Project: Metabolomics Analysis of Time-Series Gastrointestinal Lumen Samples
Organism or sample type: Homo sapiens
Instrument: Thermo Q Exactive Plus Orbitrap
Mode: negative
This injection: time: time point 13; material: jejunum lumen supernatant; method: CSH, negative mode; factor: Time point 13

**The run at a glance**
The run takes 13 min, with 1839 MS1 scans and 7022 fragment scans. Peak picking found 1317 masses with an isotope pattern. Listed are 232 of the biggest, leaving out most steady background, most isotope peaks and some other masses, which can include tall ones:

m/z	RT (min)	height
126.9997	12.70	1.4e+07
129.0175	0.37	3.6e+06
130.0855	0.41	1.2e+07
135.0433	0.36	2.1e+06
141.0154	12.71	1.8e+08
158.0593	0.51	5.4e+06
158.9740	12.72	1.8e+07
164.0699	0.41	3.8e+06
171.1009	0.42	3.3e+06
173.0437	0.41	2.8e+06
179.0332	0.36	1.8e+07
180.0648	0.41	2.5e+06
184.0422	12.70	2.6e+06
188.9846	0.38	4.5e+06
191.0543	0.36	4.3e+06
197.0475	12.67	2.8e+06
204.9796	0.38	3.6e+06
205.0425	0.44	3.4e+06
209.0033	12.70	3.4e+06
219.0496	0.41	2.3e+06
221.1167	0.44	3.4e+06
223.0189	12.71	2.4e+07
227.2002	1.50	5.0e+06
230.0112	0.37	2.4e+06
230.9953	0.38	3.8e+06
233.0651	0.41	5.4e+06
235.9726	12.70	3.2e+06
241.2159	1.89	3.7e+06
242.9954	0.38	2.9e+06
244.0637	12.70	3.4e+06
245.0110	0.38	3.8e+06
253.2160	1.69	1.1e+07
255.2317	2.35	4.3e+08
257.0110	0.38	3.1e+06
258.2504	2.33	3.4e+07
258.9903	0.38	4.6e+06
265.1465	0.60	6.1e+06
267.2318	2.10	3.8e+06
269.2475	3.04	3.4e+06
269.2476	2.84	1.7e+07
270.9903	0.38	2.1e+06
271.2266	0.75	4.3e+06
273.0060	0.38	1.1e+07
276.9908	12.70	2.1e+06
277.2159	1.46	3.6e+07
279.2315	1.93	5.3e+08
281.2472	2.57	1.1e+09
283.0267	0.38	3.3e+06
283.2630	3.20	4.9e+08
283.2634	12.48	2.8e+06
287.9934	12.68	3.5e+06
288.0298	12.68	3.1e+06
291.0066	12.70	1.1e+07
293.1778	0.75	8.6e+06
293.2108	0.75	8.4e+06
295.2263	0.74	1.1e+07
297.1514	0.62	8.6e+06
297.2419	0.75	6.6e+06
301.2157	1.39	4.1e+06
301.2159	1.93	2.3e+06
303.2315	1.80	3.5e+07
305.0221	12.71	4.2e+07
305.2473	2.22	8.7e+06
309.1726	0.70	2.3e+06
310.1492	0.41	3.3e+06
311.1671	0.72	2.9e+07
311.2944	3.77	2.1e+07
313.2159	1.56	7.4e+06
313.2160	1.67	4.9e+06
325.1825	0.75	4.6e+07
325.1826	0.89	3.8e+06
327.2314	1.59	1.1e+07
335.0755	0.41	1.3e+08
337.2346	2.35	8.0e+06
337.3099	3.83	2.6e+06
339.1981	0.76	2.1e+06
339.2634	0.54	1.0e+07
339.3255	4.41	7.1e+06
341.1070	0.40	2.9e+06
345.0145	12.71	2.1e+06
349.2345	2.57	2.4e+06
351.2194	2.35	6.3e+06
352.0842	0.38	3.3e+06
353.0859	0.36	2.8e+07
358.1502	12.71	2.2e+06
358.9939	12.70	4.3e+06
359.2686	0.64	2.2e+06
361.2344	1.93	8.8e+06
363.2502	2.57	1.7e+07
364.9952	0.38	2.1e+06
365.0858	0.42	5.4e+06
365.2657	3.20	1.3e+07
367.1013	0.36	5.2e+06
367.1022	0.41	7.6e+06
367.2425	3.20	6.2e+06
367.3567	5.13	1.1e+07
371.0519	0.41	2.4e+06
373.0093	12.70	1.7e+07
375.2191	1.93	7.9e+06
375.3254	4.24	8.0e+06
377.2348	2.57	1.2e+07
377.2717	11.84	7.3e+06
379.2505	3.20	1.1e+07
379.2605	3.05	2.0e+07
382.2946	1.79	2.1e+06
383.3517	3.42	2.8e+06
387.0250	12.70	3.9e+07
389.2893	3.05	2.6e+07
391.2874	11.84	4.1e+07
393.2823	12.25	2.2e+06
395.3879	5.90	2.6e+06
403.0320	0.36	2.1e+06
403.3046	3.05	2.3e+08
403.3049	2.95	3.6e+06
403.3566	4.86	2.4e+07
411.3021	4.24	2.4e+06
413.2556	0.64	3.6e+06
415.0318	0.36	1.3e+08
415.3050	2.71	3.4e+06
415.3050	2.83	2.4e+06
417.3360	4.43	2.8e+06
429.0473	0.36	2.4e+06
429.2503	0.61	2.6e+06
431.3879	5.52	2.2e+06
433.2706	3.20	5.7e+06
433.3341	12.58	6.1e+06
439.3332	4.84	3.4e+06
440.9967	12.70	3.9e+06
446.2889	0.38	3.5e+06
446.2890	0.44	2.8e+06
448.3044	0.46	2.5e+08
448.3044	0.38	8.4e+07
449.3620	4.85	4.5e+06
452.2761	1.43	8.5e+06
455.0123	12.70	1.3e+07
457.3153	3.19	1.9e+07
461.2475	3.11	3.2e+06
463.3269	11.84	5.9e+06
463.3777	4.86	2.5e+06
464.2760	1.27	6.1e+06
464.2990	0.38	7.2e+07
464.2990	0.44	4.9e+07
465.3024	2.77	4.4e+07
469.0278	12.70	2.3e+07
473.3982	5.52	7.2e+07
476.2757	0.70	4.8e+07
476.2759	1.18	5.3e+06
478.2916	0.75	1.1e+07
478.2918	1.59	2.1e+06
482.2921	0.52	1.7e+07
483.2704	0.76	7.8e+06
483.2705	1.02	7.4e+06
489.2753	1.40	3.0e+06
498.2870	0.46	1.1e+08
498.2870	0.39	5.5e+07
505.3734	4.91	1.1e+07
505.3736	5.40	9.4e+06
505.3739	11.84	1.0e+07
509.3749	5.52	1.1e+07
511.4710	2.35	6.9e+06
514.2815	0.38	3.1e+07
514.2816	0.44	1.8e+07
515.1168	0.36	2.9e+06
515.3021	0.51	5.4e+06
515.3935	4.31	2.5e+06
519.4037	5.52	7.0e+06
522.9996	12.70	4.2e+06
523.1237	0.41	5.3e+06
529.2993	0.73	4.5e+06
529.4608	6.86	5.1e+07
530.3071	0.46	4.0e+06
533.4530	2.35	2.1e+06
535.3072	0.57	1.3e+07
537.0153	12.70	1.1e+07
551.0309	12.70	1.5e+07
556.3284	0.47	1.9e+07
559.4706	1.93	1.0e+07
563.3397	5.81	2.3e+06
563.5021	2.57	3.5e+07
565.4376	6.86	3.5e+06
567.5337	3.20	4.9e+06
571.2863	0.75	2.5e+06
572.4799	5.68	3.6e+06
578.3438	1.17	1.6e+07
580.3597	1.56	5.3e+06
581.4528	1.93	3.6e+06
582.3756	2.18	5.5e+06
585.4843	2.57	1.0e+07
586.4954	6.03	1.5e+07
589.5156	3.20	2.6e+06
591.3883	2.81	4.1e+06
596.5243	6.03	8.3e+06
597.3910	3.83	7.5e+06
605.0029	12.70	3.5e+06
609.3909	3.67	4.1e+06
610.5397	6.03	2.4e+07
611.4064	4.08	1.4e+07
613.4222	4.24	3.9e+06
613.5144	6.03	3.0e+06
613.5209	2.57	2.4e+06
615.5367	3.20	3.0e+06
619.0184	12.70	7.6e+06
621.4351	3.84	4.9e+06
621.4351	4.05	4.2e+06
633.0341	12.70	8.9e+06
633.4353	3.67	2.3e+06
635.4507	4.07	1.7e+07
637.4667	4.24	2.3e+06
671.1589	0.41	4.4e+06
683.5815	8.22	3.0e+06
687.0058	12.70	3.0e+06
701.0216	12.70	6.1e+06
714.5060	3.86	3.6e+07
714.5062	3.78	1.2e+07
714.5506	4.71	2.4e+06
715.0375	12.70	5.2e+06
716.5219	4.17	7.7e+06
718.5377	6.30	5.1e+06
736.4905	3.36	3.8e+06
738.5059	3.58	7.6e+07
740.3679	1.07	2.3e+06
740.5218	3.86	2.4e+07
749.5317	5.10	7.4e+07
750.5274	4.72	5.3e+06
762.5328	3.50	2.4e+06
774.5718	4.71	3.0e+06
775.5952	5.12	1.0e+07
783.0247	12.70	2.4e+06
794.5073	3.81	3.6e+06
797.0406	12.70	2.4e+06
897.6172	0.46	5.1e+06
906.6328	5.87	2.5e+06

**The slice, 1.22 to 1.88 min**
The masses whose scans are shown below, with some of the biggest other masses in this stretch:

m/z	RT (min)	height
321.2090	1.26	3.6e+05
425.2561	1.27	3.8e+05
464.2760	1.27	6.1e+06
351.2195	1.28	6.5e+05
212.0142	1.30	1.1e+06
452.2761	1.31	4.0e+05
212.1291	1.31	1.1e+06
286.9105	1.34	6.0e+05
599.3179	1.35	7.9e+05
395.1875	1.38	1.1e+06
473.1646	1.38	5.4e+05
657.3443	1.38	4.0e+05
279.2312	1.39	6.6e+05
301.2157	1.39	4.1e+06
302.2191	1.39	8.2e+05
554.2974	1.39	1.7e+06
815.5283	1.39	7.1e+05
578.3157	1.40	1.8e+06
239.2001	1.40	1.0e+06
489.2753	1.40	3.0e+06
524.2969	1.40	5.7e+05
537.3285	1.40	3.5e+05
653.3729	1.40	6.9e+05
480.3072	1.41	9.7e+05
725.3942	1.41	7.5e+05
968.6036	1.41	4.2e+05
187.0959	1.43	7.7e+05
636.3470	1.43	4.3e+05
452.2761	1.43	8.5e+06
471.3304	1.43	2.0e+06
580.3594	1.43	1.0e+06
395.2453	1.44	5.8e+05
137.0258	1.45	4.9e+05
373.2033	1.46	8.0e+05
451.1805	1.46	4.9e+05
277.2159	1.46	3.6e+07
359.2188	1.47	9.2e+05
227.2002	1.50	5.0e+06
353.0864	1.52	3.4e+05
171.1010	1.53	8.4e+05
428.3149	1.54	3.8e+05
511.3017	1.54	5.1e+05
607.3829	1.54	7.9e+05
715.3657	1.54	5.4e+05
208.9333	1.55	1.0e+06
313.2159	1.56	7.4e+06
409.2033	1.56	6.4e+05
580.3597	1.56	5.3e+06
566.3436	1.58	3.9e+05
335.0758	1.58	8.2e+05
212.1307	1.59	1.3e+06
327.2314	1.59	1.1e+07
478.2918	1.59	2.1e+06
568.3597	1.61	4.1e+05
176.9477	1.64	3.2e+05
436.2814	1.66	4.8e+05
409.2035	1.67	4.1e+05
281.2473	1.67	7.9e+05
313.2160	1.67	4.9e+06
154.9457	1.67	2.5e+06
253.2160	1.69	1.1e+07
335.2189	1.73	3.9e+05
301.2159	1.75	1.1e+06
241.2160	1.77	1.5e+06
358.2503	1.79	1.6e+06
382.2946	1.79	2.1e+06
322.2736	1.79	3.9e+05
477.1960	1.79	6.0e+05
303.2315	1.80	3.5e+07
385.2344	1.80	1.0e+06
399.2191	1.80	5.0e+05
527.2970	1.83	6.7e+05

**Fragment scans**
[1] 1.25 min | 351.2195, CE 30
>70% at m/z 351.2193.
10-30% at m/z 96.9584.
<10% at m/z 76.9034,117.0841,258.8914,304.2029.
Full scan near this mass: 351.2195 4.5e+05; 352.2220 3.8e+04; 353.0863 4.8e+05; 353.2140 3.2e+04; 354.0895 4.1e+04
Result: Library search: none. Candidate ion formulas, none certain: C17H35O5S-, score 0.29.

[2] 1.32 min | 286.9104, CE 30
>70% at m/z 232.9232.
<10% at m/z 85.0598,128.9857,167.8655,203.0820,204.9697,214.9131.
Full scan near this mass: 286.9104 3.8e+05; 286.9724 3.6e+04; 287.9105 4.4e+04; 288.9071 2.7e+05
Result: Likely inorganic or metal-containing ion. A better scan would help confirm this. Confidence 0.78.

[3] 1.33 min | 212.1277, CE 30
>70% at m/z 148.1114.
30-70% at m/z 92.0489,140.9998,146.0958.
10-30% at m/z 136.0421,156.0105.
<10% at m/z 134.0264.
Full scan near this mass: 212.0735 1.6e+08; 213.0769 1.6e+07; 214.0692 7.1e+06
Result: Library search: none. Formula: undetermined. Losses from the precursor: CH2O2 + H2O to 148.1114. The spectrum may be mixed.

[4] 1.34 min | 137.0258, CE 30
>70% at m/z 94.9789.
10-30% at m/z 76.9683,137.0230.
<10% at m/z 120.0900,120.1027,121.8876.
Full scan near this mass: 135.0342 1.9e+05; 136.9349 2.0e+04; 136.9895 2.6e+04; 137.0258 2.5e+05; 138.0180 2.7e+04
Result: Likely inorganic or metal-containing ion. Confidence 0.65.

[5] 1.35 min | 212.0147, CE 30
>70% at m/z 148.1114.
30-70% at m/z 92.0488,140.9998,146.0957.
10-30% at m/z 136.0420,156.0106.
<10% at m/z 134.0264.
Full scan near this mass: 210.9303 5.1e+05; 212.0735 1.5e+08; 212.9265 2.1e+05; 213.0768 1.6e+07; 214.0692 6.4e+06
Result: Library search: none. Formula: undetermined. The spectrum may be mixed.

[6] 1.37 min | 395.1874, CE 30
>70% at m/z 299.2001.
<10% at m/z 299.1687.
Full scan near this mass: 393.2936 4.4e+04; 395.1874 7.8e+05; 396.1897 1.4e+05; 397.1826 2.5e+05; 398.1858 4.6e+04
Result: Tentative composition C21H31O5S-. A better scan would help confirm this. Confidence 0.80.
Peak assignments:
299.2001 = C20H27O2- loss of CH4O3S

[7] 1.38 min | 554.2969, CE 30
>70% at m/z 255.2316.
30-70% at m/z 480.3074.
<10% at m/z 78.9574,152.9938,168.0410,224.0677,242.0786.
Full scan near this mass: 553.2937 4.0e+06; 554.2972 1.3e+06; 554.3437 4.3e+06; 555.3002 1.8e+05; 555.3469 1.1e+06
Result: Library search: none. Candidate ion formulas, none certain: C28H44NO10-, score 0.18. The spectrum may be mixed.

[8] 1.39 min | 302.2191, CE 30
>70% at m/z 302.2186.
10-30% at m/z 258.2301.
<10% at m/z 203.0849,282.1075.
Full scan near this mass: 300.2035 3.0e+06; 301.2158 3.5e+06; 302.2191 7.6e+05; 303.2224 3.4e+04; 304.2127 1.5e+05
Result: Tentative composition C20H29O2-. What was isolated is the M+1 isotope of that ion.

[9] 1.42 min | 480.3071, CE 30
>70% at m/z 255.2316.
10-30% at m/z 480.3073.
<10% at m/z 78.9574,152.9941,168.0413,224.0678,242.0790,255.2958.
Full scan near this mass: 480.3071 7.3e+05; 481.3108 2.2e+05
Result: Likely formula C23H48NO7P ([M-H]-, ion C23H47NO7P-). Confidence 0.99. Class: Glycerophospholipids.
Peak assignments:
224.0678 = C7H15NO5P-
255.2316 = C16H31O2-
480.3073 = C23H47NO7P- (precursor)

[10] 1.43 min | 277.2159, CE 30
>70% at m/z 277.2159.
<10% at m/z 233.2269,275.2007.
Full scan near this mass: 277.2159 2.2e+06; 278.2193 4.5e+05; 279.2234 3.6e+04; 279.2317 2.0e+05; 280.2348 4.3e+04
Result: Likely formula C18H30O2 ([M-H]-, ion C18H29O2-).

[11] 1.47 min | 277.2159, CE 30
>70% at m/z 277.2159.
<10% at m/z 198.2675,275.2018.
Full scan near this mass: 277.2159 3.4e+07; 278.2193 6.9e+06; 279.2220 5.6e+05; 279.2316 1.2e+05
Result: The ion is C18H29O2-. A better scan would help confirm this.

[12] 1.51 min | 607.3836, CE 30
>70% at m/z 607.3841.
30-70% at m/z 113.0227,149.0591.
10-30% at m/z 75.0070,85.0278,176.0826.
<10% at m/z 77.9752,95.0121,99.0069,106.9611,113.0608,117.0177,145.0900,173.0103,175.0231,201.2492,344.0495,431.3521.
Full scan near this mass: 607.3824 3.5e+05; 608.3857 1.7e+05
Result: Likely formula C34H56O9 ([M-H]-, ion C34H55O9-). Confidence 0.97.
Peak assignments:
113.0227 = C5H5O3-
113.0608 = C6H9O2-
117.0177 = C4H5O4-
149.0591 = C9H9O2-
175.0231 = C6H7O6-
176.0826 = C11H12O2-•
431.3521 = C28H47O3-
607.3841 = C34H55O9- (precursor)

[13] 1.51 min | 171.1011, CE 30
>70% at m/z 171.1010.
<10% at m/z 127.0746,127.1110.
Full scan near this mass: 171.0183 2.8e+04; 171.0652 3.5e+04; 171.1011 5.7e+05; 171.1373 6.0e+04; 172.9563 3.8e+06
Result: Tentative composition C9H15O3-. Confidence 0.77.
Peak assignments:
127.0746 = C7H11O2- loss of C2H4O
127.1110 = C8H15O- loss of CO2
171.1010 = C9H15O3- (precursor)

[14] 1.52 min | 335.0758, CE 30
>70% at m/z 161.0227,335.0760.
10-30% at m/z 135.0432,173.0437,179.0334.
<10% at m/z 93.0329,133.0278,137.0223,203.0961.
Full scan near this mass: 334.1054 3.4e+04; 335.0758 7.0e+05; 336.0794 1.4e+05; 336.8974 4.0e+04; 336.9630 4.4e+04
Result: Likely formula C16H16O8 ([M-H]-, ion C16H15O8-). Confidence 0.87. Class: Cinnamic acids and derivatives.
Peak assignments:
135.0432 = C8H7O2-
161.0227 = C9H5O3-
173.0437 = C7H9O5-
179.0334 = C9H7O4-
335.0760 = C16H15O8- (precursor)
Ranked candidates for C16H16O8 [M-H]-:
3-Caffeoylquinic acid lactone, O=C(C=Cc1ccc(O)c(O)c1)OC1CC2(O)CC(OC2=O)C1O, p=10%
4-Caffeoyl-1,5-quinide, O=C(C=Cc1ccc(O)c(O)c1)OC1C(O)CC2(O)CC1OC2=O, p=9%
4-o-caffeoylshikimic acid, O=C(C=Cc1ccc(O)c(O)c1)OC1C(O)C=C(C(=O)O)CC1O, p=4%
Dactylifric acid, O=C(C=Cc1ccc(O)c(O)c1)OC1C=C(C(=O)O)CC(O)C1O, p=4%
O=C(C=Cc1ccc(O)c(O)c1)OC1CC2(O)CC(O)C1OC2=O, p=3%
none of these, p=70%

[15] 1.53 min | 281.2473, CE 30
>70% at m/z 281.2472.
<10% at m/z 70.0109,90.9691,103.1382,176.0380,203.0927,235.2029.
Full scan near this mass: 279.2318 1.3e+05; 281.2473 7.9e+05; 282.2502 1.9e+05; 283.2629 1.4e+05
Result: Tentative composition C18H33O2-. May be an in-source fragment.

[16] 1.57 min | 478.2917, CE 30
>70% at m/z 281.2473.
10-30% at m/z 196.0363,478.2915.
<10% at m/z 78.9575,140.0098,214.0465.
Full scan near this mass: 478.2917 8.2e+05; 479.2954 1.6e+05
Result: [M-H]- of LPE 18:1, C23H46NO7P (rule-based lipid annotation).
Peak assignments:
196.0363 = C5H11NO5P-
281.2473 = C18H33O2-
478.2915 = C23H45NO7P- (precursor)

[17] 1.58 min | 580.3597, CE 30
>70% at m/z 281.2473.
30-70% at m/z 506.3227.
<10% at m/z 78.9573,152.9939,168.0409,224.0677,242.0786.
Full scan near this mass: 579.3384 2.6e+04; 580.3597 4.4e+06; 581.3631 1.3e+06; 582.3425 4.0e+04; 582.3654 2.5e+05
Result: A weak lead: LPC 18:1, C26H52NO7P, [M+CH3COO]-. Confidence 0.57.
Peak assignments:
224.0677 = C7H15NO5P-
281.2473 = C18H33O2-
506.3227 = C25H49NO7P- loss of C3H6O2

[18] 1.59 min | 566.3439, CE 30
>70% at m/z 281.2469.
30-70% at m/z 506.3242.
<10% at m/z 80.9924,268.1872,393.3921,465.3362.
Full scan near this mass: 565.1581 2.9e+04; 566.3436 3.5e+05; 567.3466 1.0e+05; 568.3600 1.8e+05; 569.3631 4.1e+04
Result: Comes out with scan 17, and the two masses fit one molecule, C26H52NO7P, as [M+CH3COO]- there and [M+HCOO]- here. Lipid: LPC 18:1 (C26H52NO7P, [M+HCOO]-).
Peak assignments:
281.2469 = C18H33O2-
506.3242 = C25H49NO7P- loss of C2H4O2

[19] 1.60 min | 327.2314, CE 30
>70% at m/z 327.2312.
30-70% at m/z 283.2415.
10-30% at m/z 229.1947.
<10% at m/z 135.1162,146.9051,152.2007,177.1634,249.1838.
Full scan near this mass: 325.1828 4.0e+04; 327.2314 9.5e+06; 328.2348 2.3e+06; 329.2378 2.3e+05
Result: A weak lead: FA 22:6, C22H32O2, [M-H]-. Confidence 0.51.
Peak assignments:
135.1162 = C10H15-
177.1634 = C13H21-
229.1947 = C17H25- loss of C5H6O2
249.1838 = C16H25O2- loss of C6H6
283.2415 = C21H31- loss of CO2
327.2312 = C22H31O2- (precursor)

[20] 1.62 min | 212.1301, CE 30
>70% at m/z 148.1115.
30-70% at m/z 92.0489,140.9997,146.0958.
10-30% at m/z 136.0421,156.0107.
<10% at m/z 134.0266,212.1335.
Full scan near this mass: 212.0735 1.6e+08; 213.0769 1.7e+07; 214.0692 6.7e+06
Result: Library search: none. Formula: undetermined. The spectrum may be mixed.

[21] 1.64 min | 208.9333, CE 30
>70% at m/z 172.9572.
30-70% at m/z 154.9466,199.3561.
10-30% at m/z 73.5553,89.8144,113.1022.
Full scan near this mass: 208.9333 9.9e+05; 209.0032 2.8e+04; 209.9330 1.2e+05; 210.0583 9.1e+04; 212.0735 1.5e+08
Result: The ion is C7H4Cl3O-. A better scan would help confirm this.

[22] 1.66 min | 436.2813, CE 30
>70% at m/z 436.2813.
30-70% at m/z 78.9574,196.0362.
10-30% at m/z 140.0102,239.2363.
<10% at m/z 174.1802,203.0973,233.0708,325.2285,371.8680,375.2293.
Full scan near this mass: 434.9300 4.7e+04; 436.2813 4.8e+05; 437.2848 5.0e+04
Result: The ion is C21H43NO6P-. Confidence 1.00. Class: Glycerophospholipids.
Peak assignments:
140.0102 = C2H7NO4P-
196.0362 = C5H11NO5P-
239.2363 = C16H31O-
375.2293 = C19H36O5P- loss of C2H7NO
436.2813 = C21H43NO6P- (precursor)

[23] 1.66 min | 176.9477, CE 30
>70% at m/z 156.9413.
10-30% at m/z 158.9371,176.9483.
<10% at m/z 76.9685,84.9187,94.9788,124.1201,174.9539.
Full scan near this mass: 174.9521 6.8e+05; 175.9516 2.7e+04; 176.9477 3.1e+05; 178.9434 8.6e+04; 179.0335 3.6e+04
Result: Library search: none. Formula: undetermined. Losses from the precursor: H2O to 158.9371, HF to 156.9413.

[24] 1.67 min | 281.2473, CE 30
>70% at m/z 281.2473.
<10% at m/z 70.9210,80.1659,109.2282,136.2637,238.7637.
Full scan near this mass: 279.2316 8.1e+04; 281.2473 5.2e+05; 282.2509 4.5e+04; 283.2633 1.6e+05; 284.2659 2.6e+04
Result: Tentative composition C18H33O2-. A better scan would help confirm this.

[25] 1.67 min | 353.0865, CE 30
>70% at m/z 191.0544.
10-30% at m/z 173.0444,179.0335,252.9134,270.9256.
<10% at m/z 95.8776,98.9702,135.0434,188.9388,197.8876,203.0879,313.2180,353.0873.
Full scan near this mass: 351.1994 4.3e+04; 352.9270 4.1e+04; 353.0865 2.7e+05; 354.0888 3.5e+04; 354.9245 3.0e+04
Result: Tentative composition C16H17O9-. Another ion of the same compound would help confirm this. Confidence 0.90.
Peak assignments:
135.0434 = C8H7O2-
173.0444 = C7H9O5-
179.0335 = C9H7O4-
191.0544 = C7H11O6-
353.0873 = C16H17O9- (precursor)

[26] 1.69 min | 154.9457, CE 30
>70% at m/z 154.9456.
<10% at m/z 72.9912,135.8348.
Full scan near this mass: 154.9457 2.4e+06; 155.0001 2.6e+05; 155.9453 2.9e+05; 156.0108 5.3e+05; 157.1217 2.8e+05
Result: Tentative composition C7HCl2-. May be an in-source fragment.

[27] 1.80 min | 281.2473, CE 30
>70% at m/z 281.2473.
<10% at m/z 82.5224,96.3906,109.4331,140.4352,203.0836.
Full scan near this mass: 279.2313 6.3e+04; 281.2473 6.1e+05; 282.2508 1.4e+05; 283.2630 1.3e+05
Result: Tentative composition C18H33O2-. A better scan would help confirm this.

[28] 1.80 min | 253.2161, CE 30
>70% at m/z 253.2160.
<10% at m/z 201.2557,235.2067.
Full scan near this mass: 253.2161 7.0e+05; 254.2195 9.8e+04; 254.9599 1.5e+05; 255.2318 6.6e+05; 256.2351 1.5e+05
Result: The ion is C16H29O2-. A better scan would help confirm this.

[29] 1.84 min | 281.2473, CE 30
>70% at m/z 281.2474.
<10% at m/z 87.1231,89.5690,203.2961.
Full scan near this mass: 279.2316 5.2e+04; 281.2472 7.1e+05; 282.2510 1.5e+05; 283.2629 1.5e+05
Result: Tentative composition C18H33O2-. A better scan would help confirm this.

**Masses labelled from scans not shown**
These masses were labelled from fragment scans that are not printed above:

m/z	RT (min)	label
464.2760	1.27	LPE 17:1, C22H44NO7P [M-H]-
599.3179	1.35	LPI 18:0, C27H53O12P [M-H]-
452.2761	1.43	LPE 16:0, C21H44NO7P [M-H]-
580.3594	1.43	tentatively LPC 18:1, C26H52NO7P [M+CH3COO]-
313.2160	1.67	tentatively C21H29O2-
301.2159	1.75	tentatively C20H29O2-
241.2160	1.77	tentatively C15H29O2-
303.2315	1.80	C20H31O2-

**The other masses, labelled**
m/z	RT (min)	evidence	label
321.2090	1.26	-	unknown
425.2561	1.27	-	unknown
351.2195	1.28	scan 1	unknown
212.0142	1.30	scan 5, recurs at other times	unknown (perhaps background, or a peak's tail)
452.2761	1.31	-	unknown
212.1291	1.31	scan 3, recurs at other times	unknown (perhaps background, or a peak's tail)
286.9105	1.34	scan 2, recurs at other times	probably an inorganic or metal-containing ion (perhaps background, or a peak's tail)
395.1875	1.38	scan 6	tentatively C21H31O5S-
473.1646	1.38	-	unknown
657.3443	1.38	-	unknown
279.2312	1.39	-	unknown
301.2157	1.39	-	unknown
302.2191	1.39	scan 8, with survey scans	probably an isotope peak of 301.2157
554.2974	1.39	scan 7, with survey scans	probably an isotope peak of 551.2969
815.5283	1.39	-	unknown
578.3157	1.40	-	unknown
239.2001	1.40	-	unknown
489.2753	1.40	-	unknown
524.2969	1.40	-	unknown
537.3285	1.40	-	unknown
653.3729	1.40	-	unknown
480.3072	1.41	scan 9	probably C23H48NO7P [M-H]-
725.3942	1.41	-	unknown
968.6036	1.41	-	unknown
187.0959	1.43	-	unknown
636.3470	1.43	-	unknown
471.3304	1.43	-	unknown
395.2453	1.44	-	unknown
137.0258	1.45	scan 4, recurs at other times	probably an inorganic or metal-containing ion (perhaps background, or a peak's tail)
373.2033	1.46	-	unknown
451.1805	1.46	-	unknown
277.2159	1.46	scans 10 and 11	probably C18H30O2 [M-H]-
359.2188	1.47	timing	probably [M-H+CH3COONa]- of the molecule that gives 277.2159 (C18H30O2)
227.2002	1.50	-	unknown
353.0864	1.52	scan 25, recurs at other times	tentatively C16H17O9- (perhaps background, or a peak's tail)
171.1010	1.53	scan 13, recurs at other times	tentatively C9H15O3- (perhaps background, or a peak's tail)
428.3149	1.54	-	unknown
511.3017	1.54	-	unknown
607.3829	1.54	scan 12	probably C34H56O9 [M-H]-
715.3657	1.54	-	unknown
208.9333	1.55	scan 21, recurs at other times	probably C7H4Cl3O- (perhaps background, or a peak's tail)
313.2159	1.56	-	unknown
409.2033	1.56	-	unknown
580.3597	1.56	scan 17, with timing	probably [M+CH3COO]- of the molecule that gives 566.3436 (LPC 18:1)
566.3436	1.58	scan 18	LPC 18:1, C26H52NO7P [M+HCOO]-
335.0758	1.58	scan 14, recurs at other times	probably C16H16O8 [M-H]- (perhaps background, or a peak's tail)
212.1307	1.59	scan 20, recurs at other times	unknown (perhaps background, or a peak's tail)
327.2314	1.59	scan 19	tentatively FA 22:6, C22H32O2 [M-H]-
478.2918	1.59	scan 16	LPE 18:1, C23H46NO7P [M-H]-
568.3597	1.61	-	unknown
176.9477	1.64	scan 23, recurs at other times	unknown (perhaps background, or a peak's tail)
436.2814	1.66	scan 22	C21H43NO6P-
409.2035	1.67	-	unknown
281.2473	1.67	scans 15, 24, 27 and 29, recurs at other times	tentatively C18H33O2- (perhaps background, or a peak's tail)
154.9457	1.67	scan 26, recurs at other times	tentatively C7HCl2- (perhaps background, or a peak's tail)
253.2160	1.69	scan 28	probably C16H29O2-
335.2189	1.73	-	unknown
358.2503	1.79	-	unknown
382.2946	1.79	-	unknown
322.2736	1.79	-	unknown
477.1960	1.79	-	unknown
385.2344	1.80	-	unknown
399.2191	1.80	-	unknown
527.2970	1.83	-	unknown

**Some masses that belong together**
- At 1.46 min, 2 masses probably come from one molecule, C18H30O2: 277.2159 [M-H]- and 359.2188 [M-H+CH3COONa]-.
- At 1.58 min, 2 masses probably come from one molecule, LPC 18:1 (C26H52NO7P): 566.3436 [M+HCOO]- and 580.3597 [M+CH3COO]-.